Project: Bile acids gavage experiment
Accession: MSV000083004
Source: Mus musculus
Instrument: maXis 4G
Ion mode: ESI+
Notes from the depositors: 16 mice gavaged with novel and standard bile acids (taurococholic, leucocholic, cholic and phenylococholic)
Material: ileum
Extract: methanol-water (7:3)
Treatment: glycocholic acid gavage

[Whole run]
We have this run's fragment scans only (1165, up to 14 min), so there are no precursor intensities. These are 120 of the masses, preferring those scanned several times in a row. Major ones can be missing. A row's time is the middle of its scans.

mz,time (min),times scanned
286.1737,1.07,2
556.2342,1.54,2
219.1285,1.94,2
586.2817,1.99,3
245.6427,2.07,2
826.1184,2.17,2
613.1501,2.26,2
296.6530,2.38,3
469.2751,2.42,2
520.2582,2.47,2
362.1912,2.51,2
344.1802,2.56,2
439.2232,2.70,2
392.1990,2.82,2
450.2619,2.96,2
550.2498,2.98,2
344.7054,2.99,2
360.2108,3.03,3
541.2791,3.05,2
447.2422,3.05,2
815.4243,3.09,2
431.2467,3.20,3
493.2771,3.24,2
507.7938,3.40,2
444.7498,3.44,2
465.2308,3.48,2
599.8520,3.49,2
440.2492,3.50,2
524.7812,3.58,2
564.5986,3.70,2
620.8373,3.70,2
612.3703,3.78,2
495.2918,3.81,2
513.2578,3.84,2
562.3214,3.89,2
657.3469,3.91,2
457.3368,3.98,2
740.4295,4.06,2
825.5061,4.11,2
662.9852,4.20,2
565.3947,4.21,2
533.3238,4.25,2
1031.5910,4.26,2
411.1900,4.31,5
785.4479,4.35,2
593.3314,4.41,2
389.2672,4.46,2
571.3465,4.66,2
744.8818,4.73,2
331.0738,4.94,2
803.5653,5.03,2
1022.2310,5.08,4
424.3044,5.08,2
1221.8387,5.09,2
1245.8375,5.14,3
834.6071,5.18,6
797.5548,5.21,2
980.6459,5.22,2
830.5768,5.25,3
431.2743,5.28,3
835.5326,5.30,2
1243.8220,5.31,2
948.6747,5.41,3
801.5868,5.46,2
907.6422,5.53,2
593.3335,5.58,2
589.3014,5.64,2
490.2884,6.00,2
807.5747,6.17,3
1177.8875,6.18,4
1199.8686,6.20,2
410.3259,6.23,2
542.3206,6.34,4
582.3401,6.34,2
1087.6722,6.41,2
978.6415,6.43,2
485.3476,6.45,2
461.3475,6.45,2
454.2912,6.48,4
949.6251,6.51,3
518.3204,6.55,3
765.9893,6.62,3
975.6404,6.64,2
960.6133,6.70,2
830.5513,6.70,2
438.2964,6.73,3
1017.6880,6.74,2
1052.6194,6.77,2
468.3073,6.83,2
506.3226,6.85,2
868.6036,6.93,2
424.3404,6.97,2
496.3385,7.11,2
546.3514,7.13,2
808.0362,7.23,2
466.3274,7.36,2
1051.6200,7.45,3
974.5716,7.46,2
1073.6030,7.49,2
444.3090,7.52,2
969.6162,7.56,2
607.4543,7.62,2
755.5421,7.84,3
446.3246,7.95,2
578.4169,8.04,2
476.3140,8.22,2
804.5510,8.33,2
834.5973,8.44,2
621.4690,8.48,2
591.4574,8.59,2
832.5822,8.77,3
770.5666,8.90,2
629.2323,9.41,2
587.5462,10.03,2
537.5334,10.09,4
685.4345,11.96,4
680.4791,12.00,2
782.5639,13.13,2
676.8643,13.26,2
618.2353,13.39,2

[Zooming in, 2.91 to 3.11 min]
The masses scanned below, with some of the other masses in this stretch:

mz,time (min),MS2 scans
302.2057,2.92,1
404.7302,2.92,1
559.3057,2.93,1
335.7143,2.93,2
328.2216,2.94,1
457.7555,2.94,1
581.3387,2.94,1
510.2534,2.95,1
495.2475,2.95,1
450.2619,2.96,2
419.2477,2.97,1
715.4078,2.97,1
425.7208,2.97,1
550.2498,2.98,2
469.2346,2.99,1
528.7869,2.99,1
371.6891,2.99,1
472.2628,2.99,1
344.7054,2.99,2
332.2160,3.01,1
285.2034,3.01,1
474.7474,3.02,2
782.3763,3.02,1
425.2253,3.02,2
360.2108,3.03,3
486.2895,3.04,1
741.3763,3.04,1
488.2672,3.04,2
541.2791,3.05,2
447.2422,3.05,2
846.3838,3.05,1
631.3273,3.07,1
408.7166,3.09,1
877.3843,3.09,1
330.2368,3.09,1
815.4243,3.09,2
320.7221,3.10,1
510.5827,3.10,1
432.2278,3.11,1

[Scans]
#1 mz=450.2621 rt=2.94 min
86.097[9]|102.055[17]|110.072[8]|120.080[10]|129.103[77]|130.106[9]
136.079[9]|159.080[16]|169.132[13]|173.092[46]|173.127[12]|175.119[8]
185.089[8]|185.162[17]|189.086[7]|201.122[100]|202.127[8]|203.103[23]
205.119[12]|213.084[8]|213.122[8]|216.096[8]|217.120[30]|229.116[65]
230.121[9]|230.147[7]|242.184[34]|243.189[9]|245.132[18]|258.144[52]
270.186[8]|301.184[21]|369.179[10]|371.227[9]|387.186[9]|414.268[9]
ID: Best ion formula, uncertain: C28H36NO4+. The call may need more than this one scan. Much of the strong signal is not assigned to this ion.

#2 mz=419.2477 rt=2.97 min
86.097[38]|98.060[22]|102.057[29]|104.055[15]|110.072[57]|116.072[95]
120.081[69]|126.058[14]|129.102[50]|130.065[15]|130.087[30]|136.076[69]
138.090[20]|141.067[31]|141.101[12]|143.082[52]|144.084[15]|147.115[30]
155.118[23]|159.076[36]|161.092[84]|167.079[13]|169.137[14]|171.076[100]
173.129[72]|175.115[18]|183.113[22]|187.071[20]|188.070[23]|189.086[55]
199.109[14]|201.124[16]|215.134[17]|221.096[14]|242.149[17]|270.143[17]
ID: Best ion formula, uncertain: C18H35N4O7+.
Peak formulas, by exact mass:
m/z 98.060 C5H8NO+
m/z 110.072 C5H8N3+
m/z 120.081 C8H10N+
m/z 129.102 C6H13N2O+
m/z 130.065 C9H8N+
m/z 130.087 C6H12NO2+
m/z 136.076 C8H10NO+
m/z 138.090 C6H10N4+•
m/z 143.082 C6H11N2O2+
m/z 155.118 C8H15N2O+
m/z 159.076 C6H11N2O3+
m/z 161.092 C6H13N2O3+
m/z 171.076 C7H11N2O3+
m/z 173.129 C8H17N2O2+
m/z 183.113 C9H15N2O2+
m/z 187.071 C7H11N2O4+
m/z 188.070 C11H10NO2+
m/z 189.086 C7H13N2O4+
m/z 199.109 C12H13N3+•
m/z 201.124 C9H17N2O3+
m/z 221.096 C16H13O+
m/z 242.149 C11H20N3O3+
Candidates for C18H34N4O7 [M+H]+, with the chance of each:
10% CC(C)CC(NC(=O)C(NC(=O)C(NC(=O)C(N)CO)C(C)O)C(C)C)C(=O)O
4% CCC(C)C(NC(=O)C(NC(=O)C(NC(=O)C(N)CO)C(C)O)C(C)C)C(=O)O (in silico)
86% not listed

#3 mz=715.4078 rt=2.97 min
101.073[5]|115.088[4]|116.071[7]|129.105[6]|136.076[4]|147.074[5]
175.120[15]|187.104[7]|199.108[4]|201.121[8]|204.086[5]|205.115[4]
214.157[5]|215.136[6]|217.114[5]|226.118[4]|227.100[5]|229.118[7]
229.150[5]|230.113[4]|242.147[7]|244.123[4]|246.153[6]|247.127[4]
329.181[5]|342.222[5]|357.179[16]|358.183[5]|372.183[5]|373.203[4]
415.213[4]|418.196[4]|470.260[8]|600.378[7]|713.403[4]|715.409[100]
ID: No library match. No confident formula. Fragments with one fitting formula: 136.076 C8H10NO+, 116.071 C5H10NO2+. Often a marker: 136.076 (tyrosine immonium); isomers are possible.

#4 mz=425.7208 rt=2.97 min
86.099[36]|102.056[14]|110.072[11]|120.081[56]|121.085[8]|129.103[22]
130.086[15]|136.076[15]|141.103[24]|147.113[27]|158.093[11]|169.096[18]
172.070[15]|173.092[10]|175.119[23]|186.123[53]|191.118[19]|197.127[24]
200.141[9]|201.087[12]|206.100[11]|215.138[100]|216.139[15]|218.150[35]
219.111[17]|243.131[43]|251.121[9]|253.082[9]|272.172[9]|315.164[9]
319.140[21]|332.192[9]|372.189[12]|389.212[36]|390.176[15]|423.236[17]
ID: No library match. No confident formula. Fragments with one fitting formula: 173.092 C7H13N2O3+, 141.103 C7H13N2O+, 136.076 C8H10NO+, 129.103 C6H13N2O+, 120.081 C8H10N+. Often a marker: 120.081 (phenylalanine immonium); isomers are possible.

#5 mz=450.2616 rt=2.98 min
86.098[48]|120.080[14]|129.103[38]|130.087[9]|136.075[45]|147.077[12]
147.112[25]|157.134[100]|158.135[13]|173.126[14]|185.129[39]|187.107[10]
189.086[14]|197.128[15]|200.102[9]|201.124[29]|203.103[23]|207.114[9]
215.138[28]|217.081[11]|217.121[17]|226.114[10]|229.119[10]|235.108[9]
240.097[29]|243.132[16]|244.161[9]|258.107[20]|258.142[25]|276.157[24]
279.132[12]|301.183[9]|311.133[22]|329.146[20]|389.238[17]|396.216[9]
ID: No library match. No confident formula. Fragments with one fitting formula: 157.134 C8H17N2O+, 147.112 C6H15N2O2+, 129.103 C6H13N2O+, 120.080 C8H10N+.

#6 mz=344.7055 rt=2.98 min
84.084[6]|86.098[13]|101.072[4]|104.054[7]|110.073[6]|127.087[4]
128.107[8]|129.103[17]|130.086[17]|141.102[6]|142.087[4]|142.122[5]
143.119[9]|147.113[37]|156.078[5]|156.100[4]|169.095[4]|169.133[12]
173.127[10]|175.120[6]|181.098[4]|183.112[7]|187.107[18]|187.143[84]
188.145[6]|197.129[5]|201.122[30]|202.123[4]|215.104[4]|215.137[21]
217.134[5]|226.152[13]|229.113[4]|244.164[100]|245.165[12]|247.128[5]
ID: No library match. No confident formula. Fragments with one fitting formula: 129.103 C6H13N2O+, 128.107 C7H14NO+.

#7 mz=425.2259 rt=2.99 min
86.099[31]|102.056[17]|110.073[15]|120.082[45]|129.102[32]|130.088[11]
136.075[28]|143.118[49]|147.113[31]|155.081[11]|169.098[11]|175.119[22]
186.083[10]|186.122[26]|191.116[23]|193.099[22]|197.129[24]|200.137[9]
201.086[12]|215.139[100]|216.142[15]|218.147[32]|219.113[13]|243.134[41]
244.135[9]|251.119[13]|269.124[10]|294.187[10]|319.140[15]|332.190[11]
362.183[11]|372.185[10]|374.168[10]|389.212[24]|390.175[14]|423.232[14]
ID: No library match. No confident formula. Fragments with one fitting formula: 143.118 C7H15N2O+, 120.082 C8H10N+. Often a marker: 120.082 (phenylalanine immonium); isomers are possible.

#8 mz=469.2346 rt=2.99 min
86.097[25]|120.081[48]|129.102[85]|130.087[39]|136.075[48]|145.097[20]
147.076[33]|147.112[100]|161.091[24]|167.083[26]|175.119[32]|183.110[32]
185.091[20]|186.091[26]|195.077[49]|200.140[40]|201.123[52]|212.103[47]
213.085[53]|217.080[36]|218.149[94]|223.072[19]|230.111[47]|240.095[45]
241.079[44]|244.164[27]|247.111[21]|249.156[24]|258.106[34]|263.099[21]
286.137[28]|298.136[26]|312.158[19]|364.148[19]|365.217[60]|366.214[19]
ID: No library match. No confident formula. Fragments with one fitting formula: 161.091 C6H13N2O3+, 147.112 C6H15N2O2+, 147.076 C5H11N2O3+, 145.097 C6H13N2O2+, 130.087 C6H12NO2+, 120.081 C8H10N+, 86.097 C5H12N+. Often a marker: 120.081 (phenylalanine immonium), 86.097 (leucine or isoleucine immonium); isomers are possible.

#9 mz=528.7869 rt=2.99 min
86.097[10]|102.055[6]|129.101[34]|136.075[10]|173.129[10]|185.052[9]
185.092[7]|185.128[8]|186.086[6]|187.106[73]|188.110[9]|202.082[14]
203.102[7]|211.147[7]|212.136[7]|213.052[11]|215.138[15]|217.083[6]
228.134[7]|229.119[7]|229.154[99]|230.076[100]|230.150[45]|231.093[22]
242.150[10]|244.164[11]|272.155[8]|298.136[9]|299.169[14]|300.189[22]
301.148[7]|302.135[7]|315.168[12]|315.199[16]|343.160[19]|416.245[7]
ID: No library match. No confident formula. Fragments with one fitting formula: 102.055 C4H8NO2+, 86.097 C5H12N+.

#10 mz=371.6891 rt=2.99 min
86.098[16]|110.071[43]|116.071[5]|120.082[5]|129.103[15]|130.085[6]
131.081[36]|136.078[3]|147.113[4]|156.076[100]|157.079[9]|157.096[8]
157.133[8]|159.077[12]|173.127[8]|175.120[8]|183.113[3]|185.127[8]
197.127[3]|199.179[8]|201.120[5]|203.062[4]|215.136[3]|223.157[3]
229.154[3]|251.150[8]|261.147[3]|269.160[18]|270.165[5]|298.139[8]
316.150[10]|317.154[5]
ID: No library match. No confident formula. Fragments with one fitting formula: 156.076 C6H10N3O2+, 131.081 C5H11N2O2+, 129.103 C6H13N2O+.

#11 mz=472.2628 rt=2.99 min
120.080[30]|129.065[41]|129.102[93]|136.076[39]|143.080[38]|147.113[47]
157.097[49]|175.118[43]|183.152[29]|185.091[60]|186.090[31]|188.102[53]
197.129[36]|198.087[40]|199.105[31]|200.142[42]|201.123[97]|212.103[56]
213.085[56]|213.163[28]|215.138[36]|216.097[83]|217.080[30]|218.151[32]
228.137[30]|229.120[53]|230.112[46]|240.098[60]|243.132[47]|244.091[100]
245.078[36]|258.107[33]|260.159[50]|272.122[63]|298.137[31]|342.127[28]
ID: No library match. No confident formula. Fragments with one fitting formula: 136.076 C8H10NO+, 129.065 C5H9N2O2+, 120.080 C8H10N+. Often a marker: 136.076 (tyrosine immonium), 120.080 (phenylalanine immonium); isomers are possible.

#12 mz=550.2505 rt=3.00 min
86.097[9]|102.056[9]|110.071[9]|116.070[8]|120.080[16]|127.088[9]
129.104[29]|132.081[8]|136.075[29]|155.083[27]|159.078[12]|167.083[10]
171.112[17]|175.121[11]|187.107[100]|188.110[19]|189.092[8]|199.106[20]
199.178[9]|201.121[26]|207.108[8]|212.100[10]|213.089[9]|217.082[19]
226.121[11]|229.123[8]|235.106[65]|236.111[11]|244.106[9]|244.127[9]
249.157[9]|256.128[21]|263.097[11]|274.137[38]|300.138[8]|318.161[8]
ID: C25H36N5O9+; most likely C25H35N5O9 as [M+H]+. No structure assigned. Class: Polypeptides. This scan alone may not settle the call.
Peak formulas, by exact mass:
m/z 86.097 C5H12N+
m/z 102.056 C4H8NO2+
m/z 110.071 C5H8N3+
m/z 116.070 C5H10NO2+
m/z 120.080 C8H10N+
m/z 132.081 C9H10N+
m/z 155.083 C7H11N2O2+
m/z 171.112 C8H15N2O2+
m/z 187.107 C8H15N2O3+
m/z 189.092 C12H13O2+
m/z 199.106 C7H13N5O2+•
m/z 207.108 C6H15N4O4+
m/z 217.082 C8H13N2O5+
m/z 229.123 C15H17O2+
m/z 256.128 C11H18N3O4+
m/z 274.137 C6H20N5O7+
m/z 300.138 C21H18NO+
m/z 318.161 C8H24N5O8+
Candidates for C25H35N5O9 [M+H]+, with the chance of each:
17% CC(NC(=O)C1CCCN1C(=O)C(NC(=O)C(Cc1ccccc1)NC(=O)C(N)CC(=O)O)C(C)O)C(=O)O (in silico)
83% not listed

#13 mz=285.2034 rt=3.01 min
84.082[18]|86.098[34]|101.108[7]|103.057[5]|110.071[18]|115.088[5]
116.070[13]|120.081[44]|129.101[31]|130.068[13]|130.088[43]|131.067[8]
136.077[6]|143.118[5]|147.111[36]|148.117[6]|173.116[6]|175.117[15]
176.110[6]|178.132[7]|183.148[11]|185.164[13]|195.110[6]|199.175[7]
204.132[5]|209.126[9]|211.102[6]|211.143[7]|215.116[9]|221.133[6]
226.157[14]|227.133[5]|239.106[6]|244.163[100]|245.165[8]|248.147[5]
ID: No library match. No confident formula. Fragments with one fitting formula: 120.081 C8H10N+, 101.108 C5H13N2+. Often a marker: 120.081 (phenylalanine immonium); isomers are possible.

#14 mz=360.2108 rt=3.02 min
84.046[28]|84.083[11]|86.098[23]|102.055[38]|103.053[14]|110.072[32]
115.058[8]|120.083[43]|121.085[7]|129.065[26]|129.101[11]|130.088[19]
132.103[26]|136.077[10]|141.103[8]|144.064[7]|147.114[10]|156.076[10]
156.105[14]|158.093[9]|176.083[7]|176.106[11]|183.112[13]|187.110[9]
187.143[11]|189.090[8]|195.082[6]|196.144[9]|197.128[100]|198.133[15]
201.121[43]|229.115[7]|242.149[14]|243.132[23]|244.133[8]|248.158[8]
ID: C16H30N3O6+; most likely C16H29N3O6 as [M+H]+. No structure assigned. This scan alone may not settle the call.
Peak formulas, by exact mass:
m/z 102.055 C4H8NO2+
m/z 103.053 C8H7+
m/z 110.072 C5H8N3+
m/z 129.065 C5H9N2O2+
m/z 129.101 C6H13N2O+
m/z 141.103 C7H13N2O+
m/z 156.076 C6H10N3O2+
m/z 158.093 C6H12N3O2+
m/z 183.112 C9H15N2O2+
m/z 187.143 C9H19N2O2+
m/z 189.090 C12H13O2+
m/z 195.082 C14H11O+
m/z 196.144 C10H18N3O+
m/z 197.128 C10H17N2O2+
m/z 242.149 C11H20N3O3+

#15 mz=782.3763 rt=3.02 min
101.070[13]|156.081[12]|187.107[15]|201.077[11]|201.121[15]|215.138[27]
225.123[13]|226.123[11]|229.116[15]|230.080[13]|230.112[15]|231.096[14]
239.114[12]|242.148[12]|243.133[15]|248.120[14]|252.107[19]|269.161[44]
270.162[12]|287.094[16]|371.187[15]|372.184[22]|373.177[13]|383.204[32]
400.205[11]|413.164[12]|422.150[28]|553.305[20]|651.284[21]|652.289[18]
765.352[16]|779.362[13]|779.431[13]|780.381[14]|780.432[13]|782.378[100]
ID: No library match. No confident formula. Neutral losses: NH3 to 765.352. Fragments with one fitting formula: 156.081 C11H10N+.

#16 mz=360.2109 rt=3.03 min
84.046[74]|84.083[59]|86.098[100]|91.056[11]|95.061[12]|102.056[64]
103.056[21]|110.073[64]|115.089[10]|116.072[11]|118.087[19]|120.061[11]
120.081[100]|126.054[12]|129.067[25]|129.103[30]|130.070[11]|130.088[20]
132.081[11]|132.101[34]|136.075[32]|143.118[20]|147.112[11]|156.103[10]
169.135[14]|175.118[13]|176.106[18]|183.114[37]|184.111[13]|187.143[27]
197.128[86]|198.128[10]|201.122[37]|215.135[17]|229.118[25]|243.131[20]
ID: C16H30N3O6+; most likely C16H29N3O6 as [M+H]+. No structure assigned.
Peak formulas, by exact mass:
m/z 95.061 C5H7N2+
m/z 118.087 C5H12NO2+
m/z 120.081 C8H10N+
m/z 126.054 C6H8NO2+
m/z 129.067 C5H9N2O2+
m/z 129.103 C6H13N2O+
m/z 132.081 C9H10N+
m/z 132.101 C6H14NO2+
m/z 136.075 C8H10NO+
m/z 143.118 C7H15N2O+
m/z 147.112 C6H15N2O2+
m/z 156.103 C8H14NO2+
m/z 169.135 C9H17N2O+
m/z 176.106 C11H14NO+
m/z 183.114 C9H15N2O2+
m/z 184.111 C13H14N+
m/z 197.128 C10H17N2O2+
m/z 198.128 C14H16N+
m/z 229.118 C10H17N2O4+

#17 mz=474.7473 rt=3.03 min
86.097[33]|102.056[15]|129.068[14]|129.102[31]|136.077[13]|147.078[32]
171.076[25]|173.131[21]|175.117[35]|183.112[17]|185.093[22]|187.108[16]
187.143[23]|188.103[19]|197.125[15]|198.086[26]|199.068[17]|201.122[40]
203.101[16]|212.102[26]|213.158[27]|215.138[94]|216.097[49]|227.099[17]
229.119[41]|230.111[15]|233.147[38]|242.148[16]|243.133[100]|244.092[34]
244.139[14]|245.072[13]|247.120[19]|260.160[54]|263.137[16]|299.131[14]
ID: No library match. No confident formula. Fragments with one fitting formula: 171.076 C7H11N2O3+, 136.077 C8H10NO+, 86.097 C5H12N+. Often a marker: 86.097 (leucine or isoleucine immonium); isomers are possible.

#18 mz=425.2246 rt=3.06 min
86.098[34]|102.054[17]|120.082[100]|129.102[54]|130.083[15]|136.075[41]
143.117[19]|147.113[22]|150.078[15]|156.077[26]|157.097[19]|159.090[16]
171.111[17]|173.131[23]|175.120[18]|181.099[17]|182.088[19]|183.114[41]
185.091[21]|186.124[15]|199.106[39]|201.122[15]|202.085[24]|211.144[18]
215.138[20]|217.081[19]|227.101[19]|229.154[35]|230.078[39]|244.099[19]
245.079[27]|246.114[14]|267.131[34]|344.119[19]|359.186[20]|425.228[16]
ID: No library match. No confident formula. Fragments with one fitting formula: 147.113 C6H15N2O2+, 120.082 C8H10N+, 102.054 C4H8NO2+. Often a marker: 120.082 (phenylalanine immonium); isomers are possible.

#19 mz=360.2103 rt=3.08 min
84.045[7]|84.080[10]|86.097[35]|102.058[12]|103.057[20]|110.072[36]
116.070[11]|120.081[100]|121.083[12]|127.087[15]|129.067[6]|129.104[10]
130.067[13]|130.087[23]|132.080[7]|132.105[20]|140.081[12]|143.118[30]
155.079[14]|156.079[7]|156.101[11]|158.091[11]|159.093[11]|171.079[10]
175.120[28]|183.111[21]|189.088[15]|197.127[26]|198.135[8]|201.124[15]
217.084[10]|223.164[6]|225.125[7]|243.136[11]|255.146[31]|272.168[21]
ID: C16H30N3O6+; most likely C16H29N3O6 as [M+H]+. No structure assigned. This scan alone may not settle the call.
Peak formulas, by exact mass:
m/z 84.045 C4H6NO+
m/z 84.080 C5H10N+
m/z 86.097 C5H12N+
m/z 116.070 C5H10NO2+
m/z 120.081 C8H10N+
m/z 127.087 C6H11N2O+
m/z 130.087 C6H12NO2+
m/z 132.080 C9H10N+
m/z 140.081 C6H10N3O+
m/z 143.118 C7H15N2O+
m/z 156.101 C8H14NO2+
m/z 201.124 C9H17N2O3+
m/z 243.136 C14H17N3O+•
m/z 255.146 C13H21NO4+•

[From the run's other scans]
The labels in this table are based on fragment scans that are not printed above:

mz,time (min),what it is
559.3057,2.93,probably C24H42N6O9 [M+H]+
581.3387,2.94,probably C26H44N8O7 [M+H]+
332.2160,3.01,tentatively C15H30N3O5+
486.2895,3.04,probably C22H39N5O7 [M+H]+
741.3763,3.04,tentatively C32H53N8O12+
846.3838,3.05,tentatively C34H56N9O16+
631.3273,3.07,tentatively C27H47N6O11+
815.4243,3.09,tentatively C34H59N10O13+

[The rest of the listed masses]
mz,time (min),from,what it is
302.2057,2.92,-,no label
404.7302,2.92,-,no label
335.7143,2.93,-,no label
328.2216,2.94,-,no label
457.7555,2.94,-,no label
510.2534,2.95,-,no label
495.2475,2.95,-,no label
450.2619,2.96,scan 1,tentatively C28H36NO4+ (the spectrum may be mixed)
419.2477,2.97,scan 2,tentatively C18H35N4O7+
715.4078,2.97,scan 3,no label
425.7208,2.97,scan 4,no label
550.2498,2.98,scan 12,probably C25H35N5O9 [M+H]+
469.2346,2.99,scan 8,no label
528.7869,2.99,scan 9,no label
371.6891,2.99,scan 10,no label
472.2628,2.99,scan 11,no label
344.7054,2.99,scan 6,no label
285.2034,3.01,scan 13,no label
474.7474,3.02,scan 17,no label
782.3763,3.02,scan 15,no label
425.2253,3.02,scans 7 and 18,no label
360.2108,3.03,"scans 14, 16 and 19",probably C16H29N3O6 [M+H]+
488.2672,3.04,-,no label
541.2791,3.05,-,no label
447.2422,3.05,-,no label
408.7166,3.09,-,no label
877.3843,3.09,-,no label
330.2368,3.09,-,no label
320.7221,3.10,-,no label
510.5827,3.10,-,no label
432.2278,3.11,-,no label